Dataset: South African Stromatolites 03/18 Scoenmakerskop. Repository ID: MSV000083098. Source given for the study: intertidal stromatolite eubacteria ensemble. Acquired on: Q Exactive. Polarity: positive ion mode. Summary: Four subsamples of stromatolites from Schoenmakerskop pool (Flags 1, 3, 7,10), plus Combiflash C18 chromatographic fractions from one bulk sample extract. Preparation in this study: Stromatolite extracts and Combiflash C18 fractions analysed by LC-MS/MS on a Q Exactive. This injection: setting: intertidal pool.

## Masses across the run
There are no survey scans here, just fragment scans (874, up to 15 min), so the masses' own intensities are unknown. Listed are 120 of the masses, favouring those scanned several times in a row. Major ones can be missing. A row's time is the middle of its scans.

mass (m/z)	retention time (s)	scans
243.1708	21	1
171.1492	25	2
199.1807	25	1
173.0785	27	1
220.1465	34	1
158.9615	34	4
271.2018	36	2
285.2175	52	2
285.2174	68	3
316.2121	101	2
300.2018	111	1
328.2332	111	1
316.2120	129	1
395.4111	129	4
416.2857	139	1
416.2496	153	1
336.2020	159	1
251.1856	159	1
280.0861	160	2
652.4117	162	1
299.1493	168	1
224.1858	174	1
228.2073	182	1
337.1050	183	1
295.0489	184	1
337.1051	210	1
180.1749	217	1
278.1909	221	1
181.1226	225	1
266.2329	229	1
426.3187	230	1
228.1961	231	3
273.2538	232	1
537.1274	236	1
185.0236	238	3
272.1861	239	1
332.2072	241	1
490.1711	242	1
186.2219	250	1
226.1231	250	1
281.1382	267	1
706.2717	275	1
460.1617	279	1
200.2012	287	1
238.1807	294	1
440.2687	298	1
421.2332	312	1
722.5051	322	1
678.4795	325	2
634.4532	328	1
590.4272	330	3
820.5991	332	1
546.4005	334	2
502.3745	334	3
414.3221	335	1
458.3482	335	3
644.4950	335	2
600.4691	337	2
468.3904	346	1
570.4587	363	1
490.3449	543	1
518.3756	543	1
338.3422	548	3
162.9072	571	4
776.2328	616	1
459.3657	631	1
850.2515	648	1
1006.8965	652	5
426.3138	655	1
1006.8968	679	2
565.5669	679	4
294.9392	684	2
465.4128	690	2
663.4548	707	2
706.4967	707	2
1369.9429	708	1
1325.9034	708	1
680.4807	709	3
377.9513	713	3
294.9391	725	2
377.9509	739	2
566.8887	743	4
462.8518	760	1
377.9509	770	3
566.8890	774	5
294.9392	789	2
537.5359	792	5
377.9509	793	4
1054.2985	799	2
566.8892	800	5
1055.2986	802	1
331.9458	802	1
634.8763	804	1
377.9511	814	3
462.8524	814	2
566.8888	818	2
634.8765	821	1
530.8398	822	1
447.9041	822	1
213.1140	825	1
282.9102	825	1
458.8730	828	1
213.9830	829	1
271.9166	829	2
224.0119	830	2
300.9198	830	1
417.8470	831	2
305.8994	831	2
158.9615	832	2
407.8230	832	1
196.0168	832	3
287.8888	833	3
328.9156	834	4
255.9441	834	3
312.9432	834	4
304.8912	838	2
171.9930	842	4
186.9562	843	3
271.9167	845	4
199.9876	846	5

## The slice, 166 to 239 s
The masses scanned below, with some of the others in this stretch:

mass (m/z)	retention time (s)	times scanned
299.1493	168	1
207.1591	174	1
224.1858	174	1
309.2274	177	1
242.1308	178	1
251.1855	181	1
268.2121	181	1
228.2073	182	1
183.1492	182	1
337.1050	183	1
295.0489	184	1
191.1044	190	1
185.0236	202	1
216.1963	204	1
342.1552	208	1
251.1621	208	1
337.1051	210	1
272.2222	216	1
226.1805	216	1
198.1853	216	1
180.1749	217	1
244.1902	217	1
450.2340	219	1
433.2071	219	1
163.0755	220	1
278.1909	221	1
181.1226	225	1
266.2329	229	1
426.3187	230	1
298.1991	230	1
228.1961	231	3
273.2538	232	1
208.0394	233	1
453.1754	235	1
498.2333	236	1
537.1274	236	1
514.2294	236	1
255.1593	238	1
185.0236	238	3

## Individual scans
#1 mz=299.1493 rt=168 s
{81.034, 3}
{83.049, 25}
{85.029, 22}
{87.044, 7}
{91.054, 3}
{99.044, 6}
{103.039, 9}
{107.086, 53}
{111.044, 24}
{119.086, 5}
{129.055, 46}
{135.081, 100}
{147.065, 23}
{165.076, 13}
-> Likely formula C15H22O6 ([M+H]+, ion C15H23O6+). Estimated probability 0.96.
Peak assignments: 83.049: C5H7O+; 85.029: C4H5O2+; 87.044: C4H7O2+; 99.044: C5H7O2+; 103.039: C4H7O3+; 107.086: C8H11+; 111.044: C6H7O2+; 119.086: C9H11+; 129.055: C6H9O3+; 135.081: C9H11O+; 147.065: C6H11O4+; 165.076: C6H13O5+
Possible structures for C15H22O6 [M+H]+ (probability): Cc1ccc(C2OCC(O)C(C(O)C(O)CO)O2)cc1C 0.14; Cc1ccc(C2OC(CO)C(O)C(C(O)CO)O2)cc1C 0.11; Cc1ccc(C2OCC(O)C(C(O)C(O)CO)O2)c(C)c1 0.05; other 0.70

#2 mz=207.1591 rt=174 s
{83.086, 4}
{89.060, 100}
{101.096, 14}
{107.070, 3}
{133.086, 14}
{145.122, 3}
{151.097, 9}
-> Ion formula C10H23O4+; adduct and structure open. Estimated probability 1.00.
Peak assignments: 83.086: C6H11+; 89.060: C4H9O2+; 101.096: C6H13O+; 133.086: C6H13O3+ loss of C4H10O; 151.097: C6H15O4+ loss of C4H8

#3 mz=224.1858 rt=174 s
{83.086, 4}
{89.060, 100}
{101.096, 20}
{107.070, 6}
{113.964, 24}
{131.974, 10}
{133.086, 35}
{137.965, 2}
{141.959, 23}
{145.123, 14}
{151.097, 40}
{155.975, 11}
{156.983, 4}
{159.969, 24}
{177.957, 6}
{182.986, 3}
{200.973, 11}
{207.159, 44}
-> C10H22O4, seen as [M+NH4]+; assigned to Triethylene glycol monobutyl ether, CCCCOCCOCCOCCO. Estimated probability 0.99. Likely class: Organooxygen compounds.
Peak assignments: 89.060: C4H9O2+; 101.096: C6H13O+; 107.070: C4H11O3+; 145.123: C8H17O2+; 151.097: C6H15O4+ loss of C4H11N; 207.159: C10H23O4+ loss of NH3
Possible structures for C10H22O4 [M+NH4]+ (probability): Triethylene glycol monobutyl ether, CCCCOCCOCCOCCO 0.99; other 0.01

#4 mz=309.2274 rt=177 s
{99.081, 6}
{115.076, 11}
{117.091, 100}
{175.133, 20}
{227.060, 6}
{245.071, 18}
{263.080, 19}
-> Likely formula C15H32O6 ([M+H]+, ion C15H33O6+). Estimated probability 0.96.
Peak assignments: 99.081: C6H11O+; 115.076: C6H11O2+; 117.091: C6H13O2+; 175.133: C9H19O3+
Possible structures for C15H32O6 [M+H]+ (probability): PPG (5), CC(O)COC(C)COC(C)COC(C)COC(C)CO 0.19; OCCCOCCCOCCCOCCCOCCCO 0.10; CC(O)COCC(C)OC(C)COCC(C)OC(C)CO 0.08; CC(O)COC(C)COCC(C)OCC(C)OCC(C)O 0.05; CC(O)COCC(C)OCC(C)OCC(C)OCC(C)O (in silico) 0.03; other 0.55

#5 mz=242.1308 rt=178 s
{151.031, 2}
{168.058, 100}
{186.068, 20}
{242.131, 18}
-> [M+H]+ of threo-Dihydrobupropion (C13H20ClNO); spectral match. CC(NC(C)(C)C)C(O)c1cccc(Cl)c1 No standard was run, so an isomer is possible.
Peak assignments: 168.058: C9H11ClN+ loss of C4H10O; 186.068: C9H13ClNO+ loss of C4H8; 242.131: C13H21ClNO+ precursor

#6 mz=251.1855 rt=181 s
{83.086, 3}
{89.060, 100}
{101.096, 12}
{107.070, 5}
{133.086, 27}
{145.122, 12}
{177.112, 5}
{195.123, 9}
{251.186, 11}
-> Neutral formula C12H26O5 ([M+H]+); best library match Tetraethyleneglycol monobutyl ether, SMILES CCCCOCCOCCOCCOCCO. Regioisomers cannot be ruled out by MS2.
Peak assignments: 83.086: C6H11+; 89.060: C4H9O2+; 101.096: C6H13O+; 107.070: C4H11O3+; 133.086: C6H13O3+; 145.122: C8H17O2+; 177.112: C8H17O4+ loss of C4H10O; 195.123: C8H19O5+ loss of C4H8; 251.186: C12H27O5+ precursor

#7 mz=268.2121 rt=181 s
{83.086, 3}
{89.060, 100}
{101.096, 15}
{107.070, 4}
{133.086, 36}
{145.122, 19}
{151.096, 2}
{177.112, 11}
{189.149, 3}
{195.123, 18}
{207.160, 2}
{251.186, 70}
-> Appears at about the same time as scan 6, and the two masses fit one molecule, C12H26O5, as [M+H]+ there and [M+NH4]+ here. C12H26O5, seen as [M+NH4]+; assigned to Tetraethyleneglycol monobutyl ether, CCCCOCCOCCOCCOCCO. Estimated probability 0.92.
Peak assignments: 89.060: C4H9O2+; 101.096: C6H13O+; 107.070: C4H11O3+; 133.086: C6H13O3+; 145.122: C8H17O2+; 195.123: C8H19O5+ loss of C4H11N; 251.186: C12H27O5+ loss of NH3
Possible structures for C12H26O5 [M+NH4]+ (probability): Tetraethyleneglycol monobutyl ether, CCCCOCCOCCOCCOCCO 0.92; other 0.08

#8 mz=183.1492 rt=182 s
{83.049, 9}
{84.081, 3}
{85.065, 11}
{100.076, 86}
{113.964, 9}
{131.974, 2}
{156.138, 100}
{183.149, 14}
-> Likely formula C10H18N2O ([M+H]+, ion C10H19N2O+). Estimated probability 0.95.
Peak assignments: 83.049: C5H7O+; 85.065: C5H9O+ loss of C5H10N2; 100.076: C5H10NO+ loss of C5H9N; 156.138: C9H18NO+ loss of HCN; 183.149: C10H19N2O+ precursor

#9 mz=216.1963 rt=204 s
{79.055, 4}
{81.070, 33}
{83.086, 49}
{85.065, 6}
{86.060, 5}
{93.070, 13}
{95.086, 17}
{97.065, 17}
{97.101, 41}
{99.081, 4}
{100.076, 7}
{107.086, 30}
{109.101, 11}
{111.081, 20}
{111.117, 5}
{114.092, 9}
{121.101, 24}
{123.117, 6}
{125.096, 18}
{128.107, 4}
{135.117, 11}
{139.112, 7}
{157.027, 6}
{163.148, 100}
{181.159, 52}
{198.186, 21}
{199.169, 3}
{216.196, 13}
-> Ion formula C12H26NO2+; adduct and structure open. Estimated probability 1.00.
Peak assignments: 81.070: C6H9+; 83.086: C6H11+; 85.065: C5H9O+; 86.060: C4H8NO+; 93.070: C7H9+; 95.086: C7H11+; 97.065: C6H9O+; 97.101: C7H13+; 99.081: C6H11O+; 100.076: C5H10NO+; 107.086: C8H11+; 109.101: C8H13+; 111.081: C7H11O+; 111.117: C8H15+; 114.092: C6H12NO+; 121.101: C9H13+; 123.117: C9H15+; 135.117: C10H15+; 139.112: C9H15O+; 163.148: C12H19+ loss of 2 H2O + NH3; 181.159: C12H21O+ loss of H2O + NH3; 198.186: C12H24NO+ loss of H2O; 216.196: C12H26NO2+ precursor

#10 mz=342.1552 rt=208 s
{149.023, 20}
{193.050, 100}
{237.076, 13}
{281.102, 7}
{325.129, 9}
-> Likely formula C16H20O7 ([M+NH4]+, ion C16H24NO7+). Estimated probability 0.99.
Peak assignments: 149.023: C8H5O3+; 193.050: C10H9O4+; 237.076: C12H13O5+; 281.102: C14H17O6+ loss of C2H7NO; 325.129: C16H21O7+ loss of NH3
Possible structures for C16H20O7 [M+NH4]+ (probability): O=C1OCCOCCOCCOCCOC(=O)c2cccc1c2 0.27; O=C1OCCOCCOCCOCCOC(=O)c2ccccc21 0.08; O=C1OCCOCCOCCOCCOC(=O)c2ccc1cc2 0.04; other 0.61

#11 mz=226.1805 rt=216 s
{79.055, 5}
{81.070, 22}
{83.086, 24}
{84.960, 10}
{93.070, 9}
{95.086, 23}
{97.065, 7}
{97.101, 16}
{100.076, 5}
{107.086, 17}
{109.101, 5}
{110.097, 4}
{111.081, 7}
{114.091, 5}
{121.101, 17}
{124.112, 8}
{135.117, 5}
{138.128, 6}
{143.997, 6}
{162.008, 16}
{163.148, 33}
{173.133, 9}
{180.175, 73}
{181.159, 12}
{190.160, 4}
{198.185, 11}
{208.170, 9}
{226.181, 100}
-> Level 3: related to the [M+H-H2O]+ ion of Brassylic acid, O=C(O)CCCCCCCCCCCC(=O)O, with +HN -O (-0.9840 Da). Ion formula C13H24NO2+. The scaffold is a hypothesis.
Peak assignments: 79.055: C6H7+; 81.070: C6H9+; 83.086: C6H11+; 93.070: C7H9+; 95.086: C7H11+; 97.065: C6H9O+; 97.101: C7H13+; 100.076: C5H10NO+; 107.086: C8H11+; 109.101: C8H13+; 110.097: C7H12N+; 111.081: C7H11O+; 114.091: C6H12NO+; 121.101: C9H13+; 124.112: C8H14N+; 135.117: C10H15+ loss of C3H9NO2; 138.128: C9H16N+ loss of C4H8O2; 163.148: C12H19+ loss of CH5NO2; 173.133: C13H17+ loss of 2 H2O + NH3; 180.175: C12H22N+ loss of CH2O2; 181.159: C12H21O+ loss of CH3NO; 190.160: C13H20N+ loss of 2 H2O; 208.170: C13H22NO+ loss of H2O; 226.181: C13H24NO2+ precursor

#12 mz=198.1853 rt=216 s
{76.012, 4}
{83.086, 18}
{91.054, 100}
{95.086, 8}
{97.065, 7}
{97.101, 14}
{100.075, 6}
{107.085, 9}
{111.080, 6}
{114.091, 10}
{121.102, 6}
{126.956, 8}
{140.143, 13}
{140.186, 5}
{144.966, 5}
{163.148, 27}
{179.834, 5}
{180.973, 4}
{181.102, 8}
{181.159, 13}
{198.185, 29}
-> Ion formula C12H24NO+; adduct and structure open. Estimated probability 0.99.
Peak assignments: 83.086: C6H11+; 91.054: C7H7+; 95.086: C7H11+; 97.065: C6H9O+; 97.101: C7H13+; 100.075: C5H10NO+ loss of C7H14; 107.085: C8H11+; 111.080: C7H11O+ loss of C5H13N; 114.091: C6H12NO+ loss of C6H12; 121.102: C9H13+; 140.143: C9H18N+ loss of C3H6O; 163.148: C12H19+ loss of H2O + NH3; 181.159: C12H21O+ loss of NH3; 198.185: C12H24NO+ precursor

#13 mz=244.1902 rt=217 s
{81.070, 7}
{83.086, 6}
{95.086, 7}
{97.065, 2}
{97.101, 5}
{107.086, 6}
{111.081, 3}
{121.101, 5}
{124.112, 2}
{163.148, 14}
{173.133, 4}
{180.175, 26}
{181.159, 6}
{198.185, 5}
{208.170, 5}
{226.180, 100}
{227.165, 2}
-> Likely formula C13H25NO3 ([M+H]+, ion C13H26NO3+). Estimated probability 0.99.
Peak assignments: 81.070: C6H9+; 83.086: C6H11+; 95.086: C7H11+; 97.101: C7H13+; 107.086: C8H11+; 121.101: C9H13+; 163.148: C12H19+; 173.133: C13H17+; 180.175: C12H22N+ loss of CH2O2 + H2O; 181.159: C12H21O+ loss of CH5NO2; 198.185: C12H24NO+ loss of CH2O2; 208.170: C13H22NO+ loss of 2 H2O; 226.180: C13H24NO2+ loss of H2O
Possible structures for C13H25NO3 [M+H]+ (probability): 13-amino-13-oxotridecanoic acid, NC(=O)CCCCCCCCCCCC(=O)O (in silico) 0.21; other 0.79

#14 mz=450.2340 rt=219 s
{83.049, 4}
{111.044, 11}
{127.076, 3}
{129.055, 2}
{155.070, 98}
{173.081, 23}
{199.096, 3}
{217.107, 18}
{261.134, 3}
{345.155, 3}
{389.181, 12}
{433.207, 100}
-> Likely 1,4,7,14,17,20-hexaoxacyclohexacosane-8,13,21,26-tetrone, O=C1CCCCC(=O)OCCOCCOC(=O)CCCCC(=O)OCCOCCO1 (C20H32O10, [M+NH4]+). Estimated probability 0.73.
Peak assignments: 83.049: C5H7O+; 111.044: C6H7O2+; 155.070: C8H11O3+; 173.081: C8H13O4+; 217.107: C10H17O5+; 389.181: C18H29O9+ loss of C2H7NO; 433.207: C20H33O10+ loss of NH3
Possible structures for C20H32O10 [M+NH4]+ (probability): 1,4,7,14,17,20-hexaoxacyclohexacosane-8,13,21,26-tetrone, O=C1CCCCC(=O)OCCOCCOC(=O)CCCCC(=O)OCCOCCO1 0.73; other 0.27

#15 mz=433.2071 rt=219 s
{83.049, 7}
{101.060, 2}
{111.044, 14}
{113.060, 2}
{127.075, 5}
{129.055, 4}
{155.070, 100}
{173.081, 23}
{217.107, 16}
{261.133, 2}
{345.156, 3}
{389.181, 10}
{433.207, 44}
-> Appears at about the same time as scan 14, and together they fit one molecule, C20H32O10, as [M+NH4]+ there and [M+H]+ here. So this ion is probably C20H33O10+.
Peak assignments: 83.049: C5H7O+; 111.044: C6H7O2+; 127.075: C7H11O2+; 155.070: C8H11O3+; 173.081: C8H13O4+; 217.107: C10H17O5+; 389.181: C18H29O9+ loss of C2H4O; 433.207: C20H33O10+ precursor

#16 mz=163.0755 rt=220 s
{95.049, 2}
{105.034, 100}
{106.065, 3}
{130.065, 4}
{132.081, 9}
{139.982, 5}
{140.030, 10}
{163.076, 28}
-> Ion formula C10H11O2+; adduct and structure open. Estimated probability 0.94.
Peak assignments: 105.034: C7H5O+ loss of C3H6O; 163.076: C10H11O2+ precursor
Possible structures (probability): 3-hydroxypropyl benzoate, O=C(OCCCO)c1ccccc1 as [M+H-H2O]+ 0.05; Benzoylacetone, CC(=O)CC(=O)c1ccccc1 as [M+H]+ 0.05; Allyl benzoate, C=CCOC(=O)c1ccccc1 as [M+H]+ 0.04; other 0.86

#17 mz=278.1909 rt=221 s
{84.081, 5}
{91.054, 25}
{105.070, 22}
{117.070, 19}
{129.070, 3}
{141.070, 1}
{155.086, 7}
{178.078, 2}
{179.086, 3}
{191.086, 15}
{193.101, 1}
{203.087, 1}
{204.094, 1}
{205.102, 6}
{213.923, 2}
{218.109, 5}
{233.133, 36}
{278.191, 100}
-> C20H23N, seen as [M+H]+. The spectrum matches Amitriptyline, CN(C)CCC=C1c2ccccc2CCc2ccccc21 (MSI level 2).
Peak assignments: 84.081: C5H10N+; 91.054: C7H7+ benzyl/tropylium; 105.070: C8H9+; 117.070: C9H9+; 129.070: C10H9+; 141.070: C11H9+; 155.086: C12H11+; 179.086: C14H11+ loss of C6H13N; 191.086: C15H11+ loss of C5H13N; 193.101: C15H13+ loss of C5H11N; 205.102: C16H13+ loss of C4H11N; 218.109: C17H14+•; 233.133: C18H17+ loss of C2H7N; 278.191: C20H24N+ precursor

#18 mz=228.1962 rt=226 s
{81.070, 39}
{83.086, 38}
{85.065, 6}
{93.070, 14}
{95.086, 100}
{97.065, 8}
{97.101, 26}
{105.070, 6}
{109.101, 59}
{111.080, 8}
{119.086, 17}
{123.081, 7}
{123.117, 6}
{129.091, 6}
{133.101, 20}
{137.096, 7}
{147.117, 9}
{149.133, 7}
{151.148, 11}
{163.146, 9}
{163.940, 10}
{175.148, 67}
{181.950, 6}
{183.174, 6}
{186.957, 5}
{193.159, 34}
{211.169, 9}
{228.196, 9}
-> Ion formula C13H26NO2+; adduct and structure open. Estimated probability 1.00.
Peak assignments: 81.070: C6H9+; 83.086: C6H11+; 85.065: C5H9O+; 93.070: C7H9+; 95.086: C7H11+; 97.065: C6H9O+; 97.101: C7H13+; 105.070: C8H9+; 109.101: C8H13+; 111.080: C7H11O+; 119.086: C9H11+; 123.081: C8H11O+; 123.117: C9H15+; 129.091: C7H13O2+ loss of C6H13N; 133.101: C10H13+; 147.117: C11H15+; 149.133: C11H17+; 151.148: C11H19+ loss of C2H7NO2; 175.148: C13H19+ loss of 2 H2O + NH3; 183.174: C12H23O+ loss of CH3NO; 193.159: C13H21O+ loss of H2O + NH3; 211.169: C13H23O2+ loss of NH3; 228.196: C13H26NO2+ precursor

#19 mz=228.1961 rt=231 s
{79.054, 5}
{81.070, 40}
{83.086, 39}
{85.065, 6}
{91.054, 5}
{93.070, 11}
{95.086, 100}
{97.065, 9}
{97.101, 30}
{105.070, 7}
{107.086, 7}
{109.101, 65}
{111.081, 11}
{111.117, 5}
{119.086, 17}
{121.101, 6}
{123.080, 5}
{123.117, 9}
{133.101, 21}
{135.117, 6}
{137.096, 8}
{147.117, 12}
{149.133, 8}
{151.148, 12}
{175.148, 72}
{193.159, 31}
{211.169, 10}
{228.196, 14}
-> Ion formula C13H26NO2+; adduct and structure open. Estimated probability 1.00.
Peak assignments: 79.054: C6H7+; 81.070: C6H9+; 83.086: C6H11+; 85.065: C5H9O+; 91.054: C7H7+; 93.070: C7H9+; 95.086: C7H11+; 97.065: C6H9O+; 97.101: C7H13+; 105.070: C8H9+; 107.086: C8H11+; 109.101: C8H13+; 111.081: C7H11O+; 111.117: C8H15+; 119.086: C9H11+; 121.101: C9H13+; 123.080: C8H11O+; 123.117: C9H15+; 133.101: C10H13+; 135.117: C10H15+; 147.117: C11H15+; 149.133: C11H17+; 151.148: C11H19+ loss of C2H7NO2; 175.148: C13H19+ loss of 2 H2O + NH3; 193.159: C13H21O+ loss of H2O + NH3; 211.169: C13H23O2+ loss of NH3; 228.196: C13H26NO2+ precursor

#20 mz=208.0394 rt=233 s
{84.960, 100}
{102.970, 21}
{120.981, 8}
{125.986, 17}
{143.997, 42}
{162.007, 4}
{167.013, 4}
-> Reads as calcium adduct ion (CaC7H10N3O2+). Estimated probability 0.80.

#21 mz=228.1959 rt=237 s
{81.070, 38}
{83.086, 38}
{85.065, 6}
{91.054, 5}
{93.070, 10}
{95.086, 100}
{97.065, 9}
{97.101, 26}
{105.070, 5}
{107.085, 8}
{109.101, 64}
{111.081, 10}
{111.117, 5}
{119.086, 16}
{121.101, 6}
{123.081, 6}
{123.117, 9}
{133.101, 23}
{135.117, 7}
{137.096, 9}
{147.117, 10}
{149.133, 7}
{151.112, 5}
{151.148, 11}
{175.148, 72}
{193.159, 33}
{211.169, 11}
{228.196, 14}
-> Ion formula C13H26NO2+; adduct and structure open. Estimated probability 1.00.
Peak assignments: 81.070: C6H9+; 83.086: C6H11+; 85.065: C5H9O+; 91.054: C7H7+; 93.070: C7H9+; 95.086: C7H11+; 97.065: C6H9O+; 97.101: C7H13+; 105.070: C8H9+; 107.085: C8H11+; 109.101: C8H13+; 111.081: C7H11O+; 111.117: C8H15+; 119.086: C9H11+; 121.101: C9H13+; 123.081: C8H11O+; 123.117: C9H15+; 133.101: C10H13+; 135.117: C10H15+; 147.117: C11H15+; 149.133: C11H17+; 151.112: C10H15O+; 151.148: C11H19+ loss of C2H7NO2; 175.148: C13H19+ loss of 2 H2O + NH3; 193.159: C13H21O+ loss of H2O + NH3; 211.169: C13H23O2+ loss of NH3; 228.196: C13H26NO2+ precursor

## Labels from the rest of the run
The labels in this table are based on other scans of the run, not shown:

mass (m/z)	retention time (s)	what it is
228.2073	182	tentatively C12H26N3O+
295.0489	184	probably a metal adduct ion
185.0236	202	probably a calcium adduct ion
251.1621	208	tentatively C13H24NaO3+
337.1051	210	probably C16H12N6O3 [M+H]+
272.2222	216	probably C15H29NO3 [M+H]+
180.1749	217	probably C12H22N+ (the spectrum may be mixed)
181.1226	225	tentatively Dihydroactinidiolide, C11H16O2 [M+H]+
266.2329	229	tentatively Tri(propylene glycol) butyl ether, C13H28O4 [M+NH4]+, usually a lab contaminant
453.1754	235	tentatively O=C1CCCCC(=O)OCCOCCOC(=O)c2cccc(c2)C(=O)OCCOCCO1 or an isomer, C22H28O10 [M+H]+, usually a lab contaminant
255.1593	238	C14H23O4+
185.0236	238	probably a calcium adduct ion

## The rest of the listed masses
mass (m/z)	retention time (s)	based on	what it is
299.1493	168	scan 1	probably C15H22O6 [M+H]+
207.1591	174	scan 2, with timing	probably [M+H]+ of the molecule that gives 224.1858 (Triethylene glycol monobutyl ether), usually a lab contaminant
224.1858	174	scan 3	Triethylene glycol monobutyl ether, C10H22O4 [M+NH4]+, usually a lab contaminant
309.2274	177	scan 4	probably C15H32O6 [M+H]+
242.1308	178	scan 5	putatively threo-Dihydrobupropion, C13H20ClNO [M+H]+
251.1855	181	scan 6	putatively Tetraethyleneglycol monobutyl ether, C12H26O5 [M+H]+, usually a lab contaminant
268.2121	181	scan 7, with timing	probably [M+NH4]+ of the molecule that gives 251.1855 (putatively Tetraethyleneglycol monobutyl ether), usually a lab contaminant
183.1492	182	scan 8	probably C10H18N2O [M+H]+
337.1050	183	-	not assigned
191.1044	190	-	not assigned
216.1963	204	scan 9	C12H26NO2+
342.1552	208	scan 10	probably C16H20O7 [M+NH4]+
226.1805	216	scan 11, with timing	probably [M+H-H2O]+ of the molecule that gives 244.1902 (C13H25NO3)
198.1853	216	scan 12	C12H24NO+
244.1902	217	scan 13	probably C13H25NO3 [M+H]+
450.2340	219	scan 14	likely 1,4,7,14,17,20-hexaoxacyclohexacosane-8,13,21,26-tetrone, C20H32O10 [M+NH4]+, usually a lab contaminant
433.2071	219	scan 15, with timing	probably [M+H]+ of the molecule that gives 450.2340 (C20H32O10), usually a lab contaminant
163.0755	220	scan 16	C10H11O2+
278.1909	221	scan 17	putatively Amitriptyline, C20H23N [M+H]+
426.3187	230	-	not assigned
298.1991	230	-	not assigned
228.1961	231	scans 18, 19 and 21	C13H26NO2+
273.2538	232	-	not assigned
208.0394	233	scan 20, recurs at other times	probably a calcium adduct ion (perhaps background, or a peak's tail)
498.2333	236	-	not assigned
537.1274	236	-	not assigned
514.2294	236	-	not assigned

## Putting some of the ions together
- At 174 s, 2 masses probably come from one molecule, Triethylene glycol monobutyl ether (C10H22O4), usually a lab contaminant: 224.1858 [M+NH4]+ and 207.1591 [M+H]+.
- At 181 s, 2 masses probably come from one molecule, putatively Tetraethyleneglycol monobutyl ether (C12H26O5), usually a lab contaminant: 251.1855 [M+H]+ and 268.2121 [M+NH4]+.
- At 217 s, 2 masses probably come from one molecule, C13H25NO3: 244.1902 [M+H]+ and 226.1805 [M+H-H2O]+.
- At 219 s, 2 masses probably come from one molecule, likely 1,4,7,14,17,20-hexaoxacyclohexacosane-8,13,21,26-tetrone (C20H32O10), usually a lab contaminant: 450.2340 [M+NH4]+ and 433.2071 [M+H]+.